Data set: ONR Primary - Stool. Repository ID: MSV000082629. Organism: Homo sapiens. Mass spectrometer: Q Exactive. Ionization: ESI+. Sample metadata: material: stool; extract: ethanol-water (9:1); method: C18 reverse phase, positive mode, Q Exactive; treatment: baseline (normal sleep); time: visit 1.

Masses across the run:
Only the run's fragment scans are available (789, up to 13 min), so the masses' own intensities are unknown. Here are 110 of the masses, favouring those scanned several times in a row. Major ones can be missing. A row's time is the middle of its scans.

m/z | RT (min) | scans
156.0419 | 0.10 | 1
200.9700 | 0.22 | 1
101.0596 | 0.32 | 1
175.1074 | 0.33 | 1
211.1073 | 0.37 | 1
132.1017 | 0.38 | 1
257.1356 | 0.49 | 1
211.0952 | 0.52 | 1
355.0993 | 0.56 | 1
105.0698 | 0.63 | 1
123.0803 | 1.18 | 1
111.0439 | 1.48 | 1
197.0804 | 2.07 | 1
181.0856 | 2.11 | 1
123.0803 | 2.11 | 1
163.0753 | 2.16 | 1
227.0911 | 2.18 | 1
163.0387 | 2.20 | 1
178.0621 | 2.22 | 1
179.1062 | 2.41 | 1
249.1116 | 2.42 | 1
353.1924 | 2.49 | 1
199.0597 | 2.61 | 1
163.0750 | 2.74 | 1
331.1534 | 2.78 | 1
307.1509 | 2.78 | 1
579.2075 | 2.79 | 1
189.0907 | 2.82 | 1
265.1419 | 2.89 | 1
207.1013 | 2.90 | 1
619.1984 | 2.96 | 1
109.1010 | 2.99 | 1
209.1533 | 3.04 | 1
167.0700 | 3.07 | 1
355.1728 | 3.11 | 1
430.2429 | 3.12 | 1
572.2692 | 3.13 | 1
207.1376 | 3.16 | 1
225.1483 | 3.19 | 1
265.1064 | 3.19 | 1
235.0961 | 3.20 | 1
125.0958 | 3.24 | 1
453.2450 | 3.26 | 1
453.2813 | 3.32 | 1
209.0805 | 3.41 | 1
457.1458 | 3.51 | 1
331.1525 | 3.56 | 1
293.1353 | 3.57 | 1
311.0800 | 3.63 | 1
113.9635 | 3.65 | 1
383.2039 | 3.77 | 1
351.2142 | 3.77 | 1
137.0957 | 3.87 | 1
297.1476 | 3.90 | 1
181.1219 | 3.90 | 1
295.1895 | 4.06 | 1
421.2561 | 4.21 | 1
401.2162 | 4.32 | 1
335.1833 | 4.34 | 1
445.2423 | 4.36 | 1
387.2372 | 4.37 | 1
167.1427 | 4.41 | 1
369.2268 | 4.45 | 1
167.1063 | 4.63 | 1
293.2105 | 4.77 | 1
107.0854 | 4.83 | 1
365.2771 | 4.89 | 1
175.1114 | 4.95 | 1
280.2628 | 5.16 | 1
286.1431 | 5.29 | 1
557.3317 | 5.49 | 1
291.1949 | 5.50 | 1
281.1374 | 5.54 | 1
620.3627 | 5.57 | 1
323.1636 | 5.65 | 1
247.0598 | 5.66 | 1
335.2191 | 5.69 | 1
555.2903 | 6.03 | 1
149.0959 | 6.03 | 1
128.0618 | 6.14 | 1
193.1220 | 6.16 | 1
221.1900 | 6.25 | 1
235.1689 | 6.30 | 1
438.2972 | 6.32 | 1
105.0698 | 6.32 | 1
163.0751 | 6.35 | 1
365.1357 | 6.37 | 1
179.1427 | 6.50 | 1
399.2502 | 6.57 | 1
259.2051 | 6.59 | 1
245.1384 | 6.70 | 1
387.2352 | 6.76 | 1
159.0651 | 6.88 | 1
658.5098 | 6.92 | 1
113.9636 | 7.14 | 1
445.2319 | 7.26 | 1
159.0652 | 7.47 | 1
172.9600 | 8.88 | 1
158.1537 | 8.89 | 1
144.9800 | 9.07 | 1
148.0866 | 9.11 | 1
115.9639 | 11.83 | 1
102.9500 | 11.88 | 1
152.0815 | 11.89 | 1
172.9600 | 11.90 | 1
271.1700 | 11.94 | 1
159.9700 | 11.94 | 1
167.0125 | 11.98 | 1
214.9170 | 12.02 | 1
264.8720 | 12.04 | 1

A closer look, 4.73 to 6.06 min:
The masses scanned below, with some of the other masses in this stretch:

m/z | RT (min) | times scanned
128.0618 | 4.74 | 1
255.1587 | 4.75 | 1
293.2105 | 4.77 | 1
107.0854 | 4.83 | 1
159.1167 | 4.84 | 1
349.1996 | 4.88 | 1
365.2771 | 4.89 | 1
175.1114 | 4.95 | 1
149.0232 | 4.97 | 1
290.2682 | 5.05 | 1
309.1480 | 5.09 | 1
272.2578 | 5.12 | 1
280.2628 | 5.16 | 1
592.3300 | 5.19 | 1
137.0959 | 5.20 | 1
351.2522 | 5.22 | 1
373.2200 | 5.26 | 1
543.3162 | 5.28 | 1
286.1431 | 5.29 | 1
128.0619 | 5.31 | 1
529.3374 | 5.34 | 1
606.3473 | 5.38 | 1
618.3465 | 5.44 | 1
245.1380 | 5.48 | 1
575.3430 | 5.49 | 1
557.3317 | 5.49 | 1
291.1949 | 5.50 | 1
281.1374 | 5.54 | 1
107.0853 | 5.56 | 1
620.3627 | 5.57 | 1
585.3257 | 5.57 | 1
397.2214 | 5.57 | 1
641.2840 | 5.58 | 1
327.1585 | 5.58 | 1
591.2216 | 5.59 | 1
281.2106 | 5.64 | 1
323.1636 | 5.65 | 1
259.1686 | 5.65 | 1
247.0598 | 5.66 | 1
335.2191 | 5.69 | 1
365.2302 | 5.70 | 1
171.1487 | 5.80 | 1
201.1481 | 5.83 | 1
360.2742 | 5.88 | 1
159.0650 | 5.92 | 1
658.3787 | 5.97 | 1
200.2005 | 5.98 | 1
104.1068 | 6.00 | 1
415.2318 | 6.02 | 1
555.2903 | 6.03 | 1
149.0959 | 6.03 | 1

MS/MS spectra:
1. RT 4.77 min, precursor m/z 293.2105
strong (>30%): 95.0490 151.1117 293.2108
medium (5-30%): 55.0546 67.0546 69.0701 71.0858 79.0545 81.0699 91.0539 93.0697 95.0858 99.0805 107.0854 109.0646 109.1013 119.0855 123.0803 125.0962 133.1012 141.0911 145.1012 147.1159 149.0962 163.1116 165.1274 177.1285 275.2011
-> The ion is C18H29O3+. Estimated probability 1.00.
Peak assignments: 293.2108 C18H29O3+ (precursor); 275.2011 C18H27O2+ (loss of H2O); 165.1274 C11H17O+; 163.1116 C11H15O+; 151.1117 C10H15O+; 149.0962 C10H13O+; 147.1159 C11H15+; 145.1012 C11H13+; 141.0911 C8H13O2+; 133.1012 C10H13+; 125.0962 C8H13O+; 123.0803 C8H11O+; 119.0855 C9H11+; 109.1013 C8H13+; 109.0646 C7H9O+; 107.0854 C8H11+; 99.0805 C6H11O+; 95.0858 C7H11+; 95.0490 C6H7O+; 93.0697 C7H9+; 91.0539 C7H7+; 81.0699 C6H9+; 79.0545 C6H7+; 71.0858 C5H11+; 69.0701 C5H9+; 67.0546 C5H7+; 55.0546 C4H7+

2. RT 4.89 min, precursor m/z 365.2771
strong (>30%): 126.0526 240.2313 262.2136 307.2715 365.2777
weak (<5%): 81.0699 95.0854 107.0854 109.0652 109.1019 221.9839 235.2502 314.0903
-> Lauramidopropyl betaine, CCCCCCCCCCCC(=O)NCCC[N+](C)(C)CC(=O)[O-] or a close isomer (C19H38N2O3, [M+Na]+). Estimated probability 0.93.
Peak assignments: 365.2777 C19H38N2NaO3+ (precursor); 307.2715 C17H36N2NaO+ (loss of C2H2O2); 262.2136 C15H29NNaO+; 240.2313 C15H30NO+; 126.0526 C4H9NNaO2+; 109.1019 C8H13+; 109.0652 C7H9O+; 107.0854 C8H11+; 95.0854 C7H11+; 81.0699 C6H9+

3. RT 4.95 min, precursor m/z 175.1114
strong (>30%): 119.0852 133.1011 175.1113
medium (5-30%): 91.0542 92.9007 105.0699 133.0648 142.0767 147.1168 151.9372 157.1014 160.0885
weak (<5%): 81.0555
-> The ion is C12H15O+. Estimated probability 1.00.
Peak assignments: 175.1113 C12H15O+ (precursor); 160.0885 C11H12O+•; 157.1014 C12H13+ (loss of H2O); 147.1168 C11H15+ (loss of CO); 142.0767 C11H10+•; 133.1011 C10H13+ (loss of C2H2O); 133.0648 C9H9O+ (loss of C3H6); 119.0852 C9H11+ (loss of C3H4O); 105.0699 C8H9+ (loss of C4H6O); 91.0542 C7H7+ (loss of C5H8O)

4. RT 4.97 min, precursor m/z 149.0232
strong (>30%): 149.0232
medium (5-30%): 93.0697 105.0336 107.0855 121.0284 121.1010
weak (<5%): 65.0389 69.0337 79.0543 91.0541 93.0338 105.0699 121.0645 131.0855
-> The ion is C8H5O3+. Estimated probability 1.00.
Peak assignments: 149.0232 C8H5O3+ (precursor); 121.0284 C7H5O2+ (loss of CO); 105.0336 C7H5O+ (loss of CO2); 93.0338 C6H5O+ (loss of C2O2); 65.0389 C5H5+ (loss of C3O3)

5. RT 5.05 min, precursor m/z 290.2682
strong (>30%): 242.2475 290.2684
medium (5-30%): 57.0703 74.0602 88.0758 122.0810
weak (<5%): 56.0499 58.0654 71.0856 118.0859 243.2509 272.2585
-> The ion is C16H36NO3+. Estimated probability 0.99. Likely class: Organonitrogen compounds.
Peak assignments: 290.2684 C16H36NO3+ (precursor); 272.2585 C16H34NO2+ (loss of H2O); 242.2475 C15H32NO+ (loss of CH4O2); 122.0810 C4H12NO3+; 118.0859 C5H12NO2+; 88.0758 C4H10NO+; 74.0602 C3H8NO+; 71.0856 C5H11+; 58.0654 C3H8N+; 57.0703 C4H9+; 56.0499 C3H6N+

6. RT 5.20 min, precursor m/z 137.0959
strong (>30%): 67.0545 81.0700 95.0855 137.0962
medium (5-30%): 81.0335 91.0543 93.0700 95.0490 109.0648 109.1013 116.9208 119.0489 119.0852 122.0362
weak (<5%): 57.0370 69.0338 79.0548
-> The ion is C9H13O+. Estimated probability 1.00.
Peak assignments: 137.0962 C9H13O+ (precursor); 119.0852 C9H11+ (loss of H2O); 109.1013 C8H13+ (loss of CO); 109.0648 C7H9O+ (loss of C2H4); 95.0855 C7H11+ (loss of C2H2O); 95.0490 C6H7O+ (loss of C3H6); 93.0700 C7H9+ (loss of C2H4O); 91.0543 C7H7+ (loss of C2H6O); 81.0700 C6H9+ (loss of C3H4O); 81.0335 C5H5O+ (loss of C4H8); 79.0548 C6H7+ (loss of C3H6O); 69.0338 C4H5O+ (loss of C5H8); 67.0545 C5H7+ (loss of C4H6O)

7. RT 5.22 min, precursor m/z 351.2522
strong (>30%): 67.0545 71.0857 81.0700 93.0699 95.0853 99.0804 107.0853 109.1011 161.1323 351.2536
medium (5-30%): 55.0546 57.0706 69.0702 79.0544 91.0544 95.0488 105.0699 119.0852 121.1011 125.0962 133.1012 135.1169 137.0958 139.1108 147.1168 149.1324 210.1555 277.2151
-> The ion is C21H35O4+. Estimated probability 1.00.
Peak assignments: 351.2536 C21H35O4+ (precursor); 277.2151 C18H29O2+ (loss of C3H6O2); 161.1323 C12H17+; 149.1324 C11H17+; 147.1168 C11H15+; 139.1108 C9H15O+; 137.0958 C9H13O+; 135.1169 C10H15+; 133.1012 C10H13+; 125.0962 C8H13O+; 121.1011 C9H13+; 119.0852 C9H11+; 109.1011 C8H13+; 107.0853 C8H11+; 105.0699 C8H9+; 99.0804 C6H11O+; 95.0853 C7H11+; 95.0488 C6H7O+; 93.0699 C7H9+; 91.0544 C7H7+; 81.0700 C6H9+; 79.0544 C6H7+; 71.0857 C5H11+; 69.0702 C5H9+; 67.0545 C5H7+; 57.0706 C4H9+; 55.0546 C4H7+

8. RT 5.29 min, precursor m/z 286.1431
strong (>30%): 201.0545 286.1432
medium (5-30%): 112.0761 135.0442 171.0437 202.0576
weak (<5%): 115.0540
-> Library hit: Piperine; C17H19NO3; [M+H]+; C(=O)(C=CC=Cc1ccc2c(c1)OCO2)N1CCCCC1.
Peak assignments: 286.1432 C17H20NO3+ (precursor); 201.0545 C12H9O3+ (loss of C5H11N); 171.0437 C11H7O2+; 135.0442 C8H7O2+; 115.0540 C9H7+; 112.0761 C6H10NO+

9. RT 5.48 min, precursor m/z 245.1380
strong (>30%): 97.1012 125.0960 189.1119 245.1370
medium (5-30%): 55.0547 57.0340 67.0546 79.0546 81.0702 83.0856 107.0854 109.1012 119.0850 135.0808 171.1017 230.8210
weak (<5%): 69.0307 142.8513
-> Level 3: related to the [M+H]+ ion of Diethyl 2-methyl-3-oxosuccinate, CCOC(=O)C(=O)C(C)C(=O)OCC, with +C3H6 (+42.0470 Da). Likely C12H20O5, observed as [M+H]+. The formula is firmer than the structure.
Peak assignments: 245.1370 C12H21O5+ (precursor); 189.1119 C9H17O4+ (loss of C3H4O); 171.1017 C9H15O3+ (loss of C3H6O2); 135.0808 C9H11O+; 125.0960 C8H13O+; 109.1012 C8H13+; 107.0854 C8H11+; 97.1012 C7H13+; 83.0856 C6H11+; 81.0702 C6H9+; 79.0546 C6H7+; 67.0546 C5H7+; 57.0340 C3H5O+; 55.0547 C4H7+

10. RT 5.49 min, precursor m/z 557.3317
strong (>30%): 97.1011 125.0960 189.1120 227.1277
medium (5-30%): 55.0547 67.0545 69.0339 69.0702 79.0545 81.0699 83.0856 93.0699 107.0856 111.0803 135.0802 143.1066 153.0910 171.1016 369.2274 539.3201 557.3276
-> The ion is C29H49O10+. Estimated probability 0.91.
Peak assignments: 557.3276 C29H49O10+ (precursor); 539.3201 C29H47O9+ (loss of H2O); 369.2274 C20H33O6+; 227.1277 C12H19O4+; 189.1120 C9H17O4+; 171.1016 C9H15O3+; 153.0910 C9H13O2+; 143.1066 C8H15O2+; 135.0802 C9H11O+; 125.0960 C8H13O+; 111.0803 C7H11O+; 107.0856 C8H11+; 97.1011 C7H13+; 93.0699 C7H9+; 83.0856 C6H11+; 81.0699 C6H9+; 79.0545 C6H7+; 69.0702 C5H9+; 69.0339 C4H5O+; 67.0545 C5H7+; 55.0547 C4H7+

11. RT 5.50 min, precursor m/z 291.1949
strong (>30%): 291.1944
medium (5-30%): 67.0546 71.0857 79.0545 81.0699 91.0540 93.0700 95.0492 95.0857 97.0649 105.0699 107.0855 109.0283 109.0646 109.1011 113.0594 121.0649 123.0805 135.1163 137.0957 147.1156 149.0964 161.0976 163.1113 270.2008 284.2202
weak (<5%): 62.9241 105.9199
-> The ion is C18H27O3+. Estimated probability 0.99.
Ranked candidates for C18H26O3 [M+H]+: 0.07 12-[(1Z,3Z)-hexa-1,3-dienoxy]dodeca-6,9,11-trienoic acid, CCC=CC=COC=CC=CCC=CCCCCC(=O)O; 0.93 other
Peak assignments: 291.1944 C18H27O3+ (precursor); 163.1113 C11H15O+; 149.0964 C10H13O+; 137.0957 C9H13O+; 135.1163 C10H15+; 123.0805 C8H11O+; 121.0649 C8H9O+; 113.0594 C6H9O2+; 109.1011 C8H13+; 109.0646 C7H9O+; 109.0283 C6H5O2+; 107.0855 C8H11+; 105.0699 C8H9+; 97.0649 C6H9O+; 95.0857 C7H11+; 95.0492 C6H7O+; 93.0700 C7H9+; 91.0540 C7H7+; 81.0699 C6H9+; 79.0545 C6H7+; 71.0857 C5H11+; 67.0546 C5H7+

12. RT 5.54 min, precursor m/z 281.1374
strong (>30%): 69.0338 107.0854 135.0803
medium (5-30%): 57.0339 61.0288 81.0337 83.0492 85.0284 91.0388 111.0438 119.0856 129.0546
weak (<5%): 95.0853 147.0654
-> The ion is C15H21O5+. Estimated probability 1.00.
Ranked candidates for C15H22O6 [M+H-H2O]+: 0.27 Cc1ccc(C2OC(CO)C(O)C(C(O)CO)O2)cc1C; 0.09 Cc1ccc(C2OCC(O)C(C(O)C(O)CO)O2)cc1C; 0.07 Cc1ccc(C2OCC(O)C(C(O)C(O)CO)O2)c(C)c1; 0.57 other
Peak assignments: 147.0654 C6H11O4+; 135.0803 C9H11O+; 129.0546 C6H9O3+; 119.0856 C9H11+; 111.0438 C6H7O2+; 107.0854 C8H11+; 95.0853 C7H11+; 91.0388 C3H7O3+; 85.0284 C4H5O2+; 83.0492 C5H7O+; 81.0337 C5H5O+; 69.0338 C4H5O+; 61.0288 C2H5O2+; 57.0339 C3H5O+

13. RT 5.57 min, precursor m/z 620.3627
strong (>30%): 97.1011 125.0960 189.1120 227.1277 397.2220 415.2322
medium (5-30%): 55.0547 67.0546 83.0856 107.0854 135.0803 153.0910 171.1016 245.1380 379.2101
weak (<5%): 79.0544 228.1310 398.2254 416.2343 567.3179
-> Ion formula probably C30H54NO12+.
Peak assignments: 415.2322 C21H35O8+; 397.2220 C21H33O7+; 245.1380 C12H21O5+; 227.1277 C12H19O4+; 189.1120 C9H17O4+; 171.1016 C9H15O3+; 153.0910 C9H13O2+; 135.0803 C9H11O+; 125.0960 C8H13O+; 107.0854 C8H11+; 97.1011 C7H13+; 83.0856 C6H11+; 79.0544 C6H7+; 67.0546 C5H7+; 55.0547 C4H7+

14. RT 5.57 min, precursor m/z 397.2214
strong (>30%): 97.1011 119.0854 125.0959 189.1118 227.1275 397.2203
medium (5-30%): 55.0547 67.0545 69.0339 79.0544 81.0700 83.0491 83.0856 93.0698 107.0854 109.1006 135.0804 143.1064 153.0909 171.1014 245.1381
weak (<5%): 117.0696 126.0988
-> Ion formula probably C21H33O7+. Another ion of the same compound would help confirm this. Estimated probability 0.85.
Peak assignments: 397.2203 C21H33O7+ (precursor); 245.1381 C12H21O5+; 227.1275 C12H19O4+; 189.1118 C9H17O4+; 171.1014 C9H15O3+; 153.0909 C9H13O2+; 143.1064 C8H15O2+; 135.0804 C9H11O+; 125.0959 C8H13O+; 119.0854 C9H11+; 117.0696 C9H9+; 109.1006 C8H13+; 107.0854 C8H11+; 97.1011 C7H13+; 93.0698 C7H9+; 83.0856 C6H11+; 83.0491 C5H7O+; 81.0700 C6H9+; 79.0544 C6H7+; 69.0339 C4H5O+; 67.0545 C5H7+; 55.0547 C4H7+

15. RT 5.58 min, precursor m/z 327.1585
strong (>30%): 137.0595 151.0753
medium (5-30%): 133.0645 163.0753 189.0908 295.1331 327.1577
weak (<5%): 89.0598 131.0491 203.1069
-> The ion is C20H23O4+. Estimated probability 1.00.
Peak assignments: 327.1577 C20H23O4+ (precursor); 295.1331 C19H19O3+ (loss of CH4O); 203.1069 C13H15O2+; 189.0908 C12H13O2+; 163.0753 C10H11O2+; 151.0753 C9H11O2+; 137.0595 C8H9O2+; 133.0645 C9H9O+; 131.0491 C9H7O+

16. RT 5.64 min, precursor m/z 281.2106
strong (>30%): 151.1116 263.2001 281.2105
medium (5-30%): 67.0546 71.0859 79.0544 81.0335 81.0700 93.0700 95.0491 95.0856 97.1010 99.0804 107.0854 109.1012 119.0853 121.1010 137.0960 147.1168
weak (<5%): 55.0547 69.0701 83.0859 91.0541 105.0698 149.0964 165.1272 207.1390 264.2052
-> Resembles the [M+H]+ spectrum of FA 18:2;O (m/z 297.2424); the precursor differs by -CH4. Formula C17H28O3, [M+H]+. The formula is firmer than the structure.
Peak assignments: 281.2105 C17H29O3+ (precursor); 263.2001 C17H27O2+ (loss of H2O); 165.1272 C11H17O+; 151.1116 C10H15O+; 149.0964 C10H13O+; 147.1168 C11H15+; 137.0960 C9H13O+; 121.1010 C9H13+; 119.0853 C9H11+; 109.1012 C8H13+; 107.0854 C8H11+; 105.0698 C8H9+; 99.0804 C6H11O+; 97.1010 C7H13+; 95.0856 C7H11+; 95.0491 C6H7O+; 93.0700 C7H9+; 91.0541 C7H7+; 83.0859 C6H11+; 81.0700 C6H9+; 81.0335 C5H5O+; 79.0544 C6H7+; 71.0859 C5H11+; 69.0701 C5H9+; 67.0546 C5H7+; 55.0547 C4H7+

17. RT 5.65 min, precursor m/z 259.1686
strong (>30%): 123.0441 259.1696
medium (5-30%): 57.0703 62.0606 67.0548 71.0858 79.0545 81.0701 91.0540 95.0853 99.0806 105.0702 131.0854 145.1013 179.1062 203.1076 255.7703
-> The ion is C17H23O2+. Estimated probability 1.00.
Peak assignments: 259.1696 C17H23O2+ (precursor); 179.1062 C11H15O2+ (loss of C6H8); 145.1013 C11H13+; 131.0854 C10H11+; 123.0441 C7H7O2+; 105.0702 C8H9+; 99.0806 C6H11O+; 95.0853 C7H11+; 91.0540 C7H7+; 81.0701 C6H9+; 79.0545 C6H7+; 71.0858 C5H11+; 67.0548 C5H7+; 57.0703 C4H9+

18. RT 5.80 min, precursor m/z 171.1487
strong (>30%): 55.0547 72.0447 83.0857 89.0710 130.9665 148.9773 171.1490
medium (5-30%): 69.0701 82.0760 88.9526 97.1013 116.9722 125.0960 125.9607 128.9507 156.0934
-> Likely formula C9H18N2O ([M+H]+, ion C9H19N2O+). Estimated probability 0.95.
Ranked candidates for C9H18N2O [M+H]+: 0.27 3-Cyclohexyl-1,1-dimethylurea, CN(C)C(=O)NC1CCCCC1; 0.73 other
Peak assignments: 171.1490 C9H19N2O+ (precursor); 125.0960 C8H13O+ (loss of CH6N2); 97.1013 C7H13+ (loss of C2H6N2O); 89.0710 C3H9N2O+ (loss of C6H10); 83.0857 C6H11+ (loss of C3H8N2O); 72.0447 C3H6NO+ (loss of C6H13N); 69.0701 C5H9+; 55.0547 C4H7+

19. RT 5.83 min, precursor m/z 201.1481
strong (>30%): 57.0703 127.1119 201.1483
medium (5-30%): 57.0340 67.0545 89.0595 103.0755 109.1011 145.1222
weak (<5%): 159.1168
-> The ion is C11H21O3+. Estimated probability 1.00.
Peak assignments: 201.1483 C11H21O3+ (precursor); 145.1222 C8H17O2+ (loss of C3H4O); 127.1119 C8H15O+ (loss of C3H6O2); 109.1011 C8H13+ (loss of C3H8O3); 103.0755 C5H11O2+ (loss of C6H10O); 67.0545 C5H7+; 57.0703 C4H9+; 57.0340 C3H5O+

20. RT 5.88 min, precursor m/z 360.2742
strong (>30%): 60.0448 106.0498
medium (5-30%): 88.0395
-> Likely formula C19H37NO5 ([M+H]+, ion C19H38NO5+). Estimated probability 0.98. Likely class: Carboxylic acids and derivatives.
Ranked candidates for C19H37NO5 [M+H]+: 0.10 O=C(CCCCCCCCCCCCCCCO)NC(CO)C(=O)O (in silico); 0.04 3-hydroxyhexadecanoyl serine, CCCCCCCCCCCCCC(O)CC(=O)NC(CO)C(=O)O (in silico); 0.86 other
Peak assignments: 106.0498 C3H8NO3+; 88.0395 C3H6NO2+; 60.0448 C2H6NO+

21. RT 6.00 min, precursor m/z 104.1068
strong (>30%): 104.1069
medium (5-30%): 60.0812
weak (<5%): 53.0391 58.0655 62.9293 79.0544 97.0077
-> C5H14NO, seen as [M]+; assigned to Choline, C[N+](C)(C)CCO. Estimated probability 0.92. Likely class: Organonitrogen compounds.
Ranked candidates for C5H14NO [M]+: 0.92 Choline, C[N+](C)(C)CCO; 0.08 other
Peak assignments: 104.1069 C5H14NO+ (precursor); 60.0812 C3H10N+ protonated trimethylamine; 58.0655 C3H8N+ dimethyliminium; 53.0391 C4H5+

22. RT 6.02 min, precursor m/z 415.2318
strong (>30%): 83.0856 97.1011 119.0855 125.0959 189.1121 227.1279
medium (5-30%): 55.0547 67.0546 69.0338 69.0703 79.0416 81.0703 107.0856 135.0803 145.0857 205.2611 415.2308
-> The ion is C21H35O8+. Estimated probability 0.94.
Peak assignments: 415.2308 C21H35O8+ (precursor); 227.1279 C12H19O4+; 189.1121 C9H17O4+; 145.0857 C7H13O3+; 135.0803 C9H11O+; 125.0959 C8H13O+; 119.0855 C9H11+; 107.0856 C8H11+; 97.1011 C7H13+; 83.0856 C6H11+; 81.0703 C6H9+; 69.0703 C5H9+; 69.0338 C4H5O+; 67.0546 C5H7+; 55.0547 C4H7+

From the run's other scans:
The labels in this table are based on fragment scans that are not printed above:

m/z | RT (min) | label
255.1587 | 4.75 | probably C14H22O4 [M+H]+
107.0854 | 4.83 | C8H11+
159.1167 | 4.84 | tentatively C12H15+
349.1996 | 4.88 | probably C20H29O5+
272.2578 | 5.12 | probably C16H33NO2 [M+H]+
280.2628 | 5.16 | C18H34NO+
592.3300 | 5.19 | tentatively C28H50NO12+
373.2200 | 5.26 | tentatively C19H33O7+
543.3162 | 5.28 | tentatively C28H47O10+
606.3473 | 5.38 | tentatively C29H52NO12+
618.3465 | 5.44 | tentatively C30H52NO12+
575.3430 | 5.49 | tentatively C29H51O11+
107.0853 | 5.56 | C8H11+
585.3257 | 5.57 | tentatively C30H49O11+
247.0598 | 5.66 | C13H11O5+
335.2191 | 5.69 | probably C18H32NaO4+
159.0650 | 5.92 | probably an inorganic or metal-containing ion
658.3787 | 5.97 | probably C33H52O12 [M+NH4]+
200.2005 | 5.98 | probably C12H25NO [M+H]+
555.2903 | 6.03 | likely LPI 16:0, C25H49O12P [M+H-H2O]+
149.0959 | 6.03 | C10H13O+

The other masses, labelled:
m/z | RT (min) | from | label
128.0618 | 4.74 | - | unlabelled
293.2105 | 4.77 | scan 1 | C18H29O3+
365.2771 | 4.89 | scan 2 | Lauramidopropyl betaine or an isomer, C19H38N2O3 [M+Na]+, usually a lab contaminant
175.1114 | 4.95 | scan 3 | C12H15O+
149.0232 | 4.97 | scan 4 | C8H5O3+
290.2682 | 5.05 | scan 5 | C16H36NO3+
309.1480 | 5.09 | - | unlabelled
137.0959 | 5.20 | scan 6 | C9H13O+
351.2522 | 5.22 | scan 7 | C21H35O4+
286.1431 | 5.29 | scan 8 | putatively Piperine, C17H19NO3 [M+H]+
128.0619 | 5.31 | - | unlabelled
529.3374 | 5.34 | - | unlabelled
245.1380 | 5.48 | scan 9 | probably C12H20O5 [M+H]+
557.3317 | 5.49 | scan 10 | C29H49O10+
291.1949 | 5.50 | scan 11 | C18H27O3+
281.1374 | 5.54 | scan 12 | C15H21O5+
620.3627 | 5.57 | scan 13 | tentatively C30H54NO12+
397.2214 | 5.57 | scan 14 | tentatively C21H33O7+
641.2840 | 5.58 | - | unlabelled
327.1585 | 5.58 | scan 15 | C20H23O4+
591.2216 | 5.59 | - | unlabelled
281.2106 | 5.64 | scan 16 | probably C17H28O3 [M+H]+
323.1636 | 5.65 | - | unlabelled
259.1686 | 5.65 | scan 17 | C17H23O2+
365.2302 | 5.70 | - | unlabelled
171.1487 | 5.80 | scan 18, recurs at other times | probably C9H18N2O [M+H]+ (perhaps background, or a peak's tail)
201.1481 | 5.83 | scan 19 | C11H21O3+
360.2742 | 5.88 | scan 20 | probably C19H37NO5 [M+H]+
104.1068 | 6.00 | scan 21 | Choline, C5H14NO [M]+
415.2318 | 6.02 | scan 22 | C21H35O8+